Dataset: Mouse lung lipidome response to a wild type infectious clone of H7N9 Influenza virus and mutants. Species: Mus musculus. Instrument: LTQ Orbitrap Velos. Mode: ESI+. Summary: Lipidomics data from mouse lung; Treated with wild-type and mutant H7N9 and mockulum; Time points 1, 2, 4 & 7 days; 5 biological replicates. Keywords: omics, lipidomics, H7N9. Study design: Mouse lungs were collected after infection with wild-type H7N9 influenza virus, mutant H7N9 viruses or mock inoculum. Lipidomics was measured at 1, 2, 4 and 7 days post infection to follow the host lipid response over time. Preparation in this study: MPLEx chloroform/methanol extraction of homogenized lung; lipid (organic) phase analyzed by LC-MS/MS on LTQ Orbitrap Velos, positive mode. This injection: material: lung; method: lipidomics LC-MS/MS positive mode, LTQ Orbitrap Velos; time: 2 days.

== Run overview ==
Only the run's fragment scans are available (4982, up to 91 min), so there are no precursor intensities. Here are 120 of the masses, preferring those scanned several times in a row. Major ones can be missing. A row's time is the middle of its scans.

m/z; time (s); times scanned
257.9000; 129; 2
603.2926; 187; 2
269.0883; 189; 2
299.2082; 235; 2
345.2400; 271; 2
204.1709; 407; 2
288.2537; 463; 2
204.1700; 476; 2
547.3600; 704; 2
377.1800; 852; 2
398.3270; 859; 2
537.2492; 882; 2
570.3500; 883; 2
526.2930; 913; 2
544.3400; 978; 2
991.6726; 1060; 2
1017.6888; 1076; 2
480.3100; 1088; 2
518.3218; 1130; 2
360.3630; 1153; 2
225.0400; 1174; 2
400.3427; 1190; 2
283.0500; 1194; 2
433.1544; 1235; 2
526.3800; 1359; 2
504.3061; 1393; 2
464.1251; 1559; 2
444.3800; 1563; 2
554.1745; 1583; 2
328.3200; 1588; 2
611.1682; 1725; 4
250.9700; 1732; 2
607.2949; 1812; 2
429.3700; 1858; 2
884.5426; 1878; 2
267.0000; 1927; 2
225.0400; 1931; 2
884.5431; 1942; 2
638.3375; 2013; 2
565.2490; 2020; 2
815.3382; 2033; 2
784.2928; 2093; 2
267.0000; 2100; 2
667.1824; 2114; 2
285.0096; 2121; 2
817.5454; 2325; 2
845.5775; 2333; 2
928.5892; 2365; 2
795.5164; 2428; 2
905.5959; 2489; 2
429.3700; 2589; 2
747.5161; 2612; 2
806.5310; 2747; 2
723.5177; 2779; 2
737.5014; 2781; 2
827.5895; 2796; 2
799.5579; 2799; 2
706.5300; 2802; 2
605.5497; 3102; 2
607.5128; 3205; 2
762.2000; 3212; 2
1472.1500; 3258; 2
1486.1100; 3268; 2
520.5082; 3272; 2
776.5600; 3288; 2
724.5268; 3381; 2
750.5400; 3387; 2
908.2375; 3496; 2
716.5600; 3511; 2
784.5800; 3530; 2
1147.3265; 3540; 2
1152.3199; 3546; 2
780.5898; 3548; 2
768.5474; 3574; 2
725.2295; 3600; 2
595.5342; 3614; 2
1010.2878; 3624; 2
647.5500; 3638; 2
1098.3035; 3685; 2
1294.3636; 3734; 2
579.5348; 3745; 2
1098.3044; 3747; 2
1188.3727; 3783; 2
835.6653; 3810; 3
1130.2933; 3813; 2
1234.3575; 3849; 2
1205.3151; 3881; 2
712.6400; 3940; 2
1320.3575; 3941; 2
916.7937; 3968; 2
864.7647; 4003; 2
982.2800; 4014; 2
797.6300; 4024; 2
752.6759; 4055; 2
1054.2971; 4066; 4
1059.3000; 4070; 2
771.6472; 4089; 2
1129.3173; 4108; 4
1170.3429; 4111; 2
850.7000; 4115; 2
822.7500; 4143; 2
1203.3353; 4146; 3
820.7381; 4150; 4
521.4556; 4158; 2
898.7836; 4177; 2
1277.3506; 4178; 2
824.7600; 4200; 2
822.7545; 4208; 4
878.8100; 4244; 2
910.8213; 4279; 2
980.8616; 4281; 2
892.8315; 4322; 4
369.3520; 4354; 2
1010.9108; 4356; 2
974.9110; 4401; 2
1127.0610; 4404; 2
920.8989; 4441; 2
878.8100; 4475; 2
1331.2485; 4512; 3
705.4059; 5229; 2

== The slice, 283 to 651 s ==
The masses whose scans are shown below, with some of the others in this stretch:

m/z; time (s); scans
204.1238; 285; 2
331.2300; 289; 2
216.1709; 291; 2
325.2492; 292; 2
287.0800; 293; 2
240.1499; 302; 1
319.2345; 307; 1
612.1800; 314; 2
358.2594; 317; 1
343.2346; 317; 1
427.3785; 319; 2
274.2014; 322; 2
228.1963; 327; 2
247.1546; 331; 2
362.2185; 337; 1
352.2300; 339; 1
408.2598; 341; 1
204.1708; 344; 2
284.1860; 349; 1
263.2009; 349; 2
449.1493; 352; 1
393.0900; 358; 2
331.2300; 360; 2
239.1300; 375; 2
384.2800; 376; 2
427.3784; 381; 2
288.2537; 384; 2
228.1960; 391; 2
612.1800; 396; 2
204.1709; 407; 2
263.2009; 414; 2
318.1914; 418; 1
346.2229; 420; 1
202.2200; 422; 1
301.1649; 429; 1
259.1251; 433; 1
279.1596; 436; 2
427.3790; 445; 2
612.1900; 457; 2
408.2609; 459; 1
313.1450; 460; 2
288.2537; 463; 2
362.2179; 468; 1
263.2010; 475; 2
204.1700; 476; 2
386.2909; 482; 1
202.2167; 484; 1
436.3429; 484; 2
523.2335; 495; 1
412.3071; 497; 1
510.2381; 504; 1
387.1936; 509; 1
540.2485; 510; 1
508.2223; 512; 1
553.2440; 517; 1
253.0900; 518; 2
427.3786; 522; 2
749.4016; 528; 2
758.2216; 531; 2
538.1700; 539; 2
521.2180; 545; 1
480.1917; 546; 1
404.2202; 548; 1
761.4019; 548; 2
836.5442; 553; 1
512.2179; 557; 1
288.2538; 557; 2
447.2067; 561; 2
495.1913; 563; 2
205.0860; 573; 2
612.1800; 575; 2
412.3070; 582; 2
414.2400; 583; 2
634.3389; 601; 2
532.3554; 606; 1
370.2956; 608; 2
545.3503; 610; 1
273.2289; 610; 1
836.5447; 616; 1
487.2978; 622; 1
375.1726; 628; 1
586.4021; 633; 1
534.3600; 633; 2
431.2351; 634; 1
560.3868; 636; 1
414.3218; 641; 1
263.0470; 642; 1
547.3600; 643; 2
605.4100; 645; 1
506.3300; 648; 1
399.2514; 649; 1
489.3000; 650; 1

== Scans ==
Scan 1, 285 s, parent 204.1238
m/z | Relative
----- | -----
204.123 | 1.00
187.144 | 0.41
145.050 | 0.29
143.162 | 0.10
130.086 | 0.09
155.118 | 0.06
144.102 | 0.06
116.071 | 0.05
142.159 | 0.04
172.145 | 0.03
Tentative composition C9H18NO4+. This scan alone may not settle the call.

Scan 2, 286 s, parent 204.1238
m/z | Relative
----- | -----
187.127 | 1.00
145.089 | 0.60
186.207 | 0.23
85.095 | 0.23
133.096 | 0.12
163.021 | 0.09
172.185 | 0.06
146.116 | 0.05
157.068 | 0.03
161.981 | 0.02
Tentative composition C9H18NO4+. This scan alone may not settle the call. Some main peaks are unassigned, so the spectrum may be mixed.

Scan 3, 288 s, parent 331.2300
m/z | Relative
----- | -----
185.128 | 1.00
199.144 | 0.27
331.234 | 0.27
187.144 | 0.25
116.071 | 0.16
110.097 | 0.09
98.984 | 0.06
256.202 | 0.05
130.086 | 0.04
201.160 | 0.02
Low-mass fragments fit 116.071 C5H10NO2+, 110.097 C7H12N+.

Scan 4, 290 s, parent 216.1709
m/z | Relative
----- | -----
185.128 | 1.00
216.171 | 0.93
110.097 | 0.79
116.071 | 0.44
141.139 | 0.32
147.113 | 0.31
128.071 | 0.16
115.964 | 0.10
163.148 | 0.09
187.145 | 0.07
Ion formula C10H22N3O2+; adduct and structure open. (p = 0.97). Class: Carboxylic acids and derivatives.
Peaks:
216.171 precursor
187.145 C9H19N2O2+
185.128 C9H17N2O2+
147.113 C6H15N2O2+
141.139 C8H17N2+
128.071 C6H10NO2+
116.071 C5H10NO2+
110.097 C7H12N+

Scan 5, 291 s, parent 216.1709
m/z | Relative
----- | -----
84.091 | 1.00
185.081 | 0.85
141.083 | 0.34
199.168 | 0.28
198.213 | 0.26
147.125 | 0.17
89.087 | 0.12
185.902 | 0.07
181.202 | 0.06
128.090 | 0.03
Ion formula C10H22N3O2+; adduct and structure open. This scan alone may not settle the call. Some main peaks are unassigned, so the spectrum may be mixed.

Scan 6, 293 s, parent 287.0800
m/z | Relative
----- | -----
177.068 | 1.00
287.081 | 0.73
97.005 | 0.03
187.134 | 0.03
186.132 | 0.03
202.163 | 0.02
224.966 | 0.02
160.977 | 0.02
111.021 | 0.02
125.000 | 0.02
Tentative composition C9H21O6P2+. (p = 0.67).
Peaks:
287.081 precursor
177.068 C7H14O3P+
Ranked candidates for C9H20O6P2 [M+H]+:
CCC1(COP(C)(=O)OC)COP(C)(=O)OC1 (0.47)
other (0.53)

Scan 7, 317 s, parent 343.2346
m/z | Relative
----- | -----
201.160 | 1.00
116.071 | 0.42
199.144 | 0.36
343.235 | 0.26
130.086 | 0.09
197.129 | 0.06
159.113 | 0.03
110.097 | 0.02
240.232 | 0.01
Tentative formulas, best first: C16H31N4O4+ 0.39. Low-mass fragments fit 116.071 C5H10NO2+.

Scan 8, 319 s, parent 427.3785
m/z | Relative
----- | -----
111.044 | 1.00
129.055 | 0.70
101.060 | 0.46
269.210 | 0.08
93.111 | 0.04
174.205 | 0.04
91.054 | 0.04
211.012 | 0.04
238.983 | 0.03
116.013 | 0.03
Ion C26H51O4+, likely [M+H]+ of C26H50O4; structure open. (p = 0.99).
Peaks:
129.055 C6H9O3+
111.044 C6H7O2+
101.060 C5H9O2+
Ranked candidates for C26H50O4 [M+H]+:
bis(8-methylnonyl) hexanedioate, CC(C)CCCCCCCOC(=O)CCCCC(=O)OCCCCCCCC(C)C (0.21)
didecyl hexanedioate, CCCCCCCCCCOC(=O)CCCCC(=O)OCCCCCCCCCC (0.08)
bis(5-methyl-2-propan-2-ylhexyl) hexanedioate, CC(C)CCC(COC(=O)CCCCC(=O)OCC(CCC(C)C)C(C)C)C(C)C (0.03)
other (0.68)

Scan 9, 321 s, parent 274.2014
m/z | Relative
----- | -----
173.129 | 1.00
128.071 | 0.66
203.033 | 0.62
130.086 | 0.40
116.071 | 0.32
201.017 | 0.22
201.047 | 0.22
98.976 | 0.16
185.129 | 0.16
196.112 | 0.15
Tentative composition C14H28NO4+. This scan alone may not settle the call.

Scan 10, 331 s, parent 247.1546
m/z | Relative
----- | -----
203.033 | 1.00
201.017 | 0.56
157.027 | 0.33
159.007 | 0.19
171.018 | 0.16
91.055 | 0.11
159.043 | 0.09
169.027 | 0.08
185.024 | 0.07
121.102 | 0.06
No annotation.

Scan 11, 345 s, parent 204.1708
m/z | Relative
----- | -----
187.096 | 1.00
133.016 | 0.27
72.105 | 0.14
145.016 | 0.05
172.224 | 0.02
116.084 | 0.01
Ion formula C9H22N3O2+; adduct and structure open. This scan alone may not settle the call. Some main peaks are unassigned, so the spectrum may be mixed.

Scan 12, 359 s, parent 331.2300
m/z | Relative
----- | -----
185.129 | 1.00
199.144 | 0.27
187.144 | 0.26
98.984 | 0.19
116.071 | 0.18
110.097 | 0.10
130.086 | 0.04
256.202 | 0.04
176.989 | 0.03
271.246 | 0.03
Low-mass fragments fit 116.071 C5H10NO2+, 110.097 C7H12N+.

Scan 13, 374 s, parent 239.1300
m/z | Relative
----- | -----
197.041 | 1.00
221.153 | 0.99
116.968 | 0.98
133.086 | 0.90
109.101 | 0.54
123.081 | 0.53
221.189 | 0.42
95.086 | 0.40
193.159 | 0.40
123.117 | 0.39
Low-mass fragments fit 123.117 C9H15+, 123.081 C8H11O+, 109.101 C8H13+, 95.086 C7H11+.

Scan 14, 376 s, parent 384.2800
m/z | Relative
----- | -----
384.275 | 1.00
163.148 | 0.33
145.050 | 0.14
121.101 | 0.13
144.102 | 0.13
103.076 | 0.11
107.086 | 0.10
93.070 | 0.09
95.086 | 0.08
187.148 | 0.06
Low-mass fragments fit 163.148 C12H19+, 121.101 C9H13+, 107.086 C8H11+, 103.076 C5H11O2+, 95.086 C7H11+, 93.070 C7H9+.

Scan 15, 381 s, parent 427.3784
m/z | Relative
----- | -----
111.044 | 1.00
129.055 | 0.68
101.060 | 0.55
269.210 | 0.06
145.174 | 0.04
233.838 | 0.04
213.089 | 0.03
Ion C26H51O4+, likely [M+H]+ of C26H50O4; structure open. (p = 0.99). Class: Fatty Acyls.
Peaks:
129.055 C6H9O3+
111.044 C6H7O2+
101.060 C5H9O2+
Ranked candidates for C26H50O4 [M+H]+:
bis(8-methylnonyl) hexanedioate, CC(C)CCCCCCCOC(=O)CCCCC(=O)OCCCCCCCC(C)C (0.21)
didecyl hexanedioate, CCCCCCCCCCOC(=O)CCCCC(=O)OCCCCCCCCCC (0.08)
bis(5-methyl-2-propan-2-ylhexyl) hexanedioate, CC(C)CCC(COC(=O)CCCCC(=O)OCC(CCC(C)C)C(C)C)C(C)C (0.03)
other (0.68)

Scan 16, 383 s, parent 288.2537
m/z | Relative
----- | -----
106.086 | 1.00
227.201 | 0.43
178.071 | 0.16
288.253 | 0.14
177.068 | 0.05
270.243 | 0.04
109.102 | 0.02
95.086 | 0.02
[M+H]+ of C16H33NO3; probably Lauryl diethanolamide, CCCCCCCCCCCC(=O)N(CCO)CCO or a near isomer. (p = 0.83). Class: Fatty Acyls.
Peaks:
288.253 precursor
227.201 C14H27O2+
106.086 C4H12NO2+
Ranked candidates for C16H33NO3 [M+H]+:
Lauryl diethanolamide, CCCCCCCCCCCC(=O)N(CCO)CCO (0.43)
other (0.57)

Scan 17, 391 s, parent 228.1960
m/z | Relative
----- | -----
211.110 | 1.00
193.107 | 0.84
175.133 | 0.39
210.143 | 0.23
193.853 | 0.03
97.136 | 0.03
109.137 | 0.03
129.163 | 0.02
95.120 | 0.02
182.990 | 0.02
Ion formula C13H26NO2+; adduct and structure open. This scan alone may not settle the call. Some main peaks are unassigned, so the spectrum may be mixed.

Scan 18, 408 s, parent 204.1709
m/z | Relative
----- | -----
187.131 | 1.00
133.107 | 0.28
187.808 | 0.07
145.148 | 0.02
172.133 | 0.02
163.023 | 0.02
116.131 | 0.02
Ion formula C9H22N3O2+; adduct and structure open. This scan alone may not settle the call.

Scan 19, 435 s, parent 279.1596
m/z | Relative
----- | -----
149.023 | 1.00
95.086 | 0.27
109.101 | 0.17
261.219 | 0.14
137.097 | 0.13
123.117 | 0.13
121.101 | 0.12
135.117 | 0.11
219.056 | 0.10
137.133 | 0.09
Ion C16H23O4+, likely [M+H]+ of C16H22O4; structure open. (p = 1.00). Class: Benzene and substituted derivatives.
Peaks:
149.023 C8H5O3+
137.133 C10H17+
137.097 C9H13O+
135.117 C10H15+
123.117 C9H15+
121.101 C9H13+
109.101 C8H13+
95.086 C7H11+
Ranked candidates for C16H22O4 [M+H]+:
Dibutyl phthalate, CCCCOC(=O)c1ccccc1C(=O)OCCCC (0.20)
Diisobutyl phthalate, CC(C)COC(=O)c1ccccc1C(=O)OCC(C)C (0.10)
Octyl hydrogen phthalate, CCCCCCCCOC(=O)c1ccccc1C(=O)O (0.05)
MEHP, CCCCC(CC)COC(=O)c1ccccc1C(=O)O (0.04)
di-sec-butyl phthalate, CCC(C)OC(=O)c1ccccc1C(=O)OC(C)CC (0.04)
other (0.57)

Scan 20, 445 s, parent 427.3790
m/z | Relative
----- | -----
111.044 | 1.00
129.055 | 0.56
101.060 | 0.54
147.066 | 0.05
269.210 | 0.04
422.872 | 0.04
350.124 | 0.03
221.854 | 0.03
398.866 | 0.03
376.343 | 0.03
Ion C26H51O4+, likely [M+H]+ of C26H50O4; structure open. (p = 0.99).
Peaks:
129.055 C6H9O3+
111.044 C6H7O2+
101.060 C5H9O2+
Ranked candidates for C26H50O4 [M+H]+:
bis(8-methylnonyl) hexanedioate, CC(C)CCCCCCCOC(=O)CCCCC(=O)OCCCCCCCC(C)C (0.21)
didecyl hexanedioate, CCCCCCCCCCOC(=O)CCCCC(=O)OCCCCCCCCCC (0.08)
bis(5-methyl-2-propan-2-ylhexyl) hexanedioate, CC(C)CCC(COC(=O)CCCCC(=O)OCC(CCC(C)C)C(C)C)C(C)C (0.03)
other (0.68)

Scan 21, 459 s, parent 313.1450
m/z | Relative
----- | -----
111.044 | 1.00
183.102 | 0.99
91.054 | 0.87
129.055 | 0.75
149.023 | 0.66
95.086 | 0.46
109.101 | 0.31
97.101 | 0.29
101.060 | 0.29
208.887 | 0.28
Tentative composition C19H21O4+. (p = 0.66).
Peaks:
183.102 C10H15O3+
149.023 C8H5O3+
129.055 C6H9O3+
111.044 C6H7O2+
109.101 C8H13+
101.060 C5H9O2+
97.101 C7H13+
95.086 C7H11+
91.054 C7H7+
Ranked candidates for C19H20O4 [M+H]+:
Benzyl butyl phthalate, CCCCOC(=O)c1ccccc1C(=O)OCc1ccccc1 (0.11)
other (0.89)

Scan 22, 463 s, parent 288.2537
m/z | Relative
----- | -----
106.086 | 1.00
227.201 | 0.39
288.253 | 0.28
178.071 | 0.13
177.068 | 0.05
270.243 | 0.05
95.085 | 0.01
[M+H]+ of C16H33NO3; probably Lauryl diethanolamide, CCCCCCCCCCCC(=O)N(CCO)CCO or a near isomer. (p = 0.83). Class: Fatty Acyls.
Peaks:
288.253 precursor
270.243 C16H32NO2+
227.201 C14H27O2+
106.086 C4H12NO2+
Ranked candidates for C16H33NO3 [M+H]+:
Lauryl diethanolamide, CCCCCCCCCCCC(=O)N(CCO)CCO (0.43)
other (0.57)

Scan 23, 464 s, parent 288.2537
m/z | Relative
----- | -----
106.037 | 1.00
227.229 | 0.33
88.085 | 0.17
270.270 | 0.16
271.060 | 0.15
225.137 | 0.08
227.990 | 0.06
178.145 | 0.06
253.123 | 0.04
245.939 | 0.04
Tentative composition C16H34NO3+. Some main peaks are unassigned, so the spectrum may be mixed.

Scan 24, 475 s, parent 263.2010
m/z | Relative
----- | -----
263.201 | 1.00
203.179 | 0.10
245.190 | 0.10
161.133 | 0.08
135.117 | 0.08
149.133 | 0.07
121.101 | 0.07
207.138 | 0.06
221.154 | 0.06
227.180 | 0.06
Ion formula C17H27O2+; adduct and structure open. (p = 1.00).
Peaks:
263.201 precursor
245.190 C17H25O+
227.180 C17H23+
221.154 C14H21O2+
207.138 C13H19O2+
203.179 C15H23+
161.133 C12H17+
149.133 C11H17+
135.117 C10H15+
121.101 C9H13+

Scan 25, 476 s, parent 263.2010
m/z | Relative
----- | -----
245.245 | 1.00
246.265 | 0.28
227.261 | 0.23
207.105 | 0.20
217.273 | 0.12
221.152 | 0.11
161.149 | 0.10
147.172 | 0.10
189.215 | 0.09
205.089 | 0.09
Ion formula C17H27O2+; adduct and structure open. This scan alone may not settle the call. Some main peaks are unassigned, so the spectrum may be mixed.

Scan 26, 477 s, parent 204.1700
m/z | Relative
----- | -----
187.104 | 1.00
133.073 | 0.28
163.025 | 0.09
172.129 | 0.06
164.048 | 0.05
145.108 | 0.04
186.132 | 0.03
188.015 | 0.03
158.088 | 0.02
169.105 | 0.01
Ion formula C9H22N3O2+; adduct and structure open. This scan alone may not settle the call. Some main peaks are unassigned, so the spectrum may be mixed.

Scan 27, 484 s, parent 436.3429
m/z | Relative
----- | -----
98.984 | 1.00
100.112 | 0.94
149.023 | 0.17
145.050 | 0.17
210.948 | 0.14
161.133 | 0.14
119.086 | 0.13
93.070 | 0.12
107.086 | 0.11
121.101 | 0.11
Low-mass fragments fit 161.133 C12H17+, 121.101 C9H13+, 119.086 C9H11+, 107.086 C8H11+, 100.112 C6H14N+, 93.070 C7H9+.

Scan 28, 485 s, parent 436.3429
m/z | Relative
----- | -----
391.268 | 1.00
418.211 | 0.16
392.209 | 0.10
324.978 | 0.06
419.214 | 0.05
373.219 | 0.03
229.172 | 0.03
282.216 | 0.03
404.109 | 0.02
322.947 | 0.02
Tentative composition C26H46NO4+.

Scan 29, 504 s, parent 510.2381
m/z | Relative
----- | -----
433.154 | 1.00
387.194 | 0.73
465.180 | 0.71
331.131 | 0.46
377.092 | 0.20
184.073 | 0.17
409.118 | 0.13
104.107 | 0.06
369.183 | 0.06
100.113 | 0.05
Tentative formulas, best first: C31H32N3O4+ 0.32. Losses from the precursor: C2H7N to 465.180. Low-mass fragments fit 104.107 C5H14NO+, 100.113 C6H14N+.

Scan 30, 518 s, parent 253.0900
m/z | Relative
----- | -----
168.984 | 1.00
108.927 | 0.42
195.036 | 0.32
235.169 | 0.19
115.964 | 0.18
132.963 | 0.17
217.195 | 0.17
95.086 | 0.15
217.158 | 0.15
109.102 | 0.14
Low-mass fragments fit 109.102 C8H13+, 95.086 C7H11+.

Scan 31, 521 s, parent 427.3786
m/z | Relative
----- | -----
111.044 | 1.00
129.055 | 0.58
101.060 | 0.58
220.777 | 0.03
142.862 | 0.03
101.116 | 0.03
Ion C26H51O4+, likely [M+H]+ of C26H50O4; structure open. (p = 0.99). Class: Fatty Acyls.
Peaks:
129.055 C6H9O3+
111.044 C6H7O2+
101.060 C5H9O2+
Ranked candidates for C26H50O4 [M+H]+:
bis(8-methylnonyl) hexanedioate, CC(C)CCCCCCCOC(=O)CCCCC(=O)OCCCCCCCC(C)C (0.21)
didecyl hexanedioate, CCCCCCCCCCOC(=O)CCCCC(=O)OCCCCCCCCCC (0.08)
bis(5-methyl-2-propan-2-ylhexyl) hexanedioate, CC(C)CCC(COC(=O)CCCCC(=O)OCC(CCC(C)C)C(C)C)C(C)C (0.03)
other (0.68)

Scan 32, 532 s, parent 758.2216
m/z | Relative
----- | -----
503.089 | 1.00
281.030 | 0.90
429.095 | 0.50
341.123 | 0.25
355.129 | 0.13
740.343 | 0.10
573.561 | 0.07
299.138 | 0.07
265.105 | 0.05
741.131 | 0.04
Reads as siloxane background ion. This scan alone may not settle the call. (p = 0.93)

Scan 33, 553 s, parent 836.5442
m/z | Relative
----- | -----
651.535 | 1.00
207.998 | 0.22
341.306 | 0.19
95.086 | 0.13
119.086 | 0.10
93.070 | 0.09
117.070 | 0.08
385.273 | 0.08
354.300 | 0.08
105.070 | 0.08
Level 3: PS 40:6 | C46H78NO10P | [M+H]+.
Peaks:
354.300 C21H40NO3+
341.306 C21H41O3+
119.086 C9H11+
117.070 C9H9+
105.070 C8H9+
95.086 C7H11+
93.070 C7H9+

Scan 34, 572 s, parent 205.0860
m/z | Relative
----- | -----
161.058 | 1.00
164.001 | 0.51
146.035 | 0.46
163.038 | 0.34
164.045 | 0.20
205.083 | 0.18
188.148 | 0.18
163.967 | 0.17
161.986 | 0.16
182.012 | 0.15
Tentative composition C12H13O3+. The call may need more than this one scan.

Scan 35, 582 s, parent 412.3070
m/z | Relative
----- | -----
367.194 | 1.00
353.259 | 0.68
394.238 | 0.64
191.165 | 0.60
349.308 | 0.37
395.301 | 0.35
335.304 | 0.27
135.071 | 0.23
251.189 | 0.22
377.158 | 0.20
Ion formula C23H42NO5+; adduct and structure open. This scan alone may not settle the call.

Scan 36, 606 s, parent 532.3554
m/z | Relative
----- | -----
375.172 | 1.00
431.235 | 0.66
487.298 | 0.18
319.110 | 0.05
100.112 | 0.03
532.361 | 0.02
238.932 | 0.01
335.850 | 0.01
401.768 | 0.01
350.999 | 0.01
Tentative formulas, best first: C31H51NO4P+ 0.28. Losses from the precursor: C2H7N to 487.298.

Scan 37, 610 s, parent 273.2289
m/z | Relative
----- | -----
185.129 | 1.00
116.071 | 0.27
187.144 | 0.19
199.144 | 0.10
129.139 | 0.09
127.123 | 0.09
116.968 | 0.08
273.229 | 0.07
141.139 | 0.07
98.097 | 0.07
Ion C13H29N4O2+, likely [M+H]+ of C13H28N4O2; structure open. (p = 0.70).
Peaks:
273.229 precursor
199.144 C10H19N2O2+
187.144 C9H19N2O2+
185.129 C9H17N2O2+
141.139 C8H17N2+
129.139 C7H17N2+
127.123 C7H15N2+
116.071 C5H10NO2+
98.097 C6H12N+

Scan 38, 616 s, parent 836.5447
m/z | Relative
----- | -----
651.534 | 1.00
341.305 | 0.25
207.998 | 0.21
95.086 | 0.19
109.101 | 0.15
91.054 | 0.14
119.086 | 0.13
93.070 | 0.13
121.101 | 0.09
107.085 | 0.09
Lipid: PS 40:6 (C46H78NO10P, [M+H]+).
Peaks:
341.305 C21H41O3+
121.101 C9H13+
119.086 C9H11+
109.101 C8H13+
107.085 C8H11+
95.086 C7H11+
93.070 C7H9+
91.054 C7H7+

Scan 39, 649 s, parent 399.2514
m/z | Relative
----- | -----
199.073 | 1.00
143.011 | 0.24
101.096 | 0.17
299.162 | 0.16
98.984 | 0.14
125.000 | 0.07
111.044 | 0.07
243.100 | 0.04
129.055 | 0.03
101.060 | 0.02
C18H39O7P, [M+H]+: Tri(butoxyethyl)phosphate or an isomer (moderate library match). C(COP(=O)(OCCOCCCC)OCCOCCCC)OCCCC.
Peaks:
299.162 C12H28O6P+
243.100 C8H20O6P+
199.073 C6H16O5P+
143.011 C2H8O5P+
125.000 C2H6O4P+

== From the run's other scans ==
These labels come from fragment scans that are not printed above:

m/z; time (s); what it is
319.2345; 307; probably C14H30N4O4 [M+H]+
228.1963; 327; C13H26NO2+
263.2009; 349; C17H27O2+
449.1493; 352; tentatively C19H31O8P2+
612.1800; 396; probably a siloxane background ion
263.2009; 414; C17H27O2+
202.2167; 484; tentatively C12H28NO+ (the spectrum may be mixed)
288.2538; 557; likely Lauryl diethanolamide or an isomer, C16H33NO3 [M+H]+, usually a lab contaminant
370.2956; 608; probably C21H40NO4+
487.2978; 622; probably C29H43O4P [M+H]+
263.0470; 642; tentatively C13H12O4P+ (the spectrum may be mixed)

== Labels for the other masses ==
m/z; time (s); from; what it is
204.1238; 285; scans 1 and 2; tentatively C9H18NO4+
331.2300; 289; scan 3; unlabelled
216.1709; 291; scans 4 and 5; C10H22N3O2+
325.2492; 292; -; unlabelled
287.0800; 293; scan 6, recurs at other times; tentatively C9H21O6P2+ (perhaps background, or a peak's tail)
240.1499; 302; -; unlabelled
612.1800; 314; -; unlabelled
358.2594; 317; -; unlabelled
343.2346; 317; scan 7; unlabelled
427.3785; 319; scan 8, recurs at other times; probably C26H50O4 [M+H]+ (perhaps background, or a peak's tail)
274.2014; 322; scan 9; tentatively C14H28NO4+
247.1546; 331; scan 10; unlabelled
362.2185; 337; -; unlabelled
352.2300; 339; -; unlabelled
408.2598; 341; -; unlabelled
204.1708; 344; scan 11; probably C9H22N3O2+ (the spectrum may be mixed)
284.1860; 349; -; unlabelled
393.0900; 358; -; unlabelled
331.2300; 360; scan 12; unlabelled
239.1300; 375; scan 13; unlabelled
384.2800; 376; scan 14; unlabelled
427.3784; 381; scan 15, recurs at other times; probably C26H50O4 [M+H]+ (perhaps background, or a peak's tail)
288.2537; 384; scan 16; likely Lauryl diethanolamide or an isomer, C16H33NO3 [M+H]+, usually a lab contaminant
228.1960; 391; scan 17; probably C13H26NO2+ (the spectrum may be mixed)
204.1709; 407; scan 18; probably C9H22N3O2+
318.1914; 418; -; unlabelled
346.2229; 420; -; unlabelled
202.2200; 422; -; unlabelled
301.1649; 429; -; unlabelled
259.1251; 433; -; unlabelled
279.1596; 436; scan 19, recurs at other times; probably C16H22O4 [M+H]+ (perhaps background, or a peak's tail)
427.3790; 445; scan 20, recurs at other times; probably C26H50O4 [M+H]+ (perhaps background, or a peak's tail)
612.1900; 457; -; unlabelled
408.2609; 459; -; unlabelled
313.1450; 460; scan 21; tentatively C19H21O4+
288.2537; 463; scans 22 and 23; likely Lauryl diethanolamide or an isomer, C16H33NO3 [M+H]+, usually a lab contaminant
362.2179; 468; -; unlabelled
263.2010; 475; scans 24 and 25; C17H27O2+
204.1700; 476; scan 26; probably C9H22N3O2+ (the spectrum may be mixed)
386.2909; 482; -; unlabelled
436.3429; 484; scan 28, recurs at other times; tentatively C26H46NO4+ (perhaps background, or a peak's tail)
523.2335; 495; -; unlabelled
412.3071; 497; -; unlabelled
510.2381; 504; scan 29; unlabelled
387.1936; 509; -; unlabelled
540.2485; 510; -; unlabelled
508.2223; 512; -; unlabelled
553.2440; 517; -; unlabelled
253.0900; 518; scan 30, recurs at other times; unlabelled (perhaps background, or a peak's tail)
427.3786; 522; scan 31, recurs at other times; probably C26H50O4 [M+H]+ (perhaps background, or a peak's tail)
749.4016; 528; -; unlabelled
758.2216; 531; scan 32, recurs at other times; probably a siloxane background ion (perhaps background, or a peak's tail)
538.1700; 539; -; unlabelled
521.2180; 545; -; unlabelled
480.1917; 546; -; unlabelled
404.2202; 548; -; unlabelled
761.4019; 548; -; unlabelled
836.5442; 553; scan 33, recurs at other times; PS 40:6, C46H78NO10P [M+H]+ (perhaps background, or a peak's tail)
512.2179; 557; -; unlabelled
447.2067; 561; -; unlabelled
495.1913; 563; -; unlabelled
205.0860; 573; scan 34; tentatively C12H13O3+
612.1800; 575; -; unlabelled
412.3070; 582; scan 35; probably C23H42NO5+
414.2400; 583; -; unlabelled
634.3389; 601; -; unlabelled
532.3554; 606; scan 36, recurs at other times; unlabelled (perhaps background, or a peak's tail)
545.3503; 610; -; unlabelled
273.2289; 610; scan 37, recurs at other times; probably C13H28N4O2 [M+H]+ (perhaps background, or a peak's tail)
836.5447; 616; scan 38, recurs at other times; PS 40:6, C46H78NO10P [M+H]+ (perhaps background, or a peak's tail)
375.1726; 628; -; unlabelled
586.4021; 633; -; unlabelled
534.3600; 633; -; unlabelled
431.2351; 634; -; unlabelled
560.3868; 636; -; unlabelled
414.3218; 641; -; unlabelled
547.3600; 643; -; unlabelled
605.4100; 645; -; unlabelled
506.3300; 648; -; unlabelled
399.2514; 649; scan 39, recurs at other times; tentatively Tri(butoxyethyl)phosphate or an isomer, C18H39O7P [M+H]+, usually a lab contaminant (perhaps background, or a peak's tail)
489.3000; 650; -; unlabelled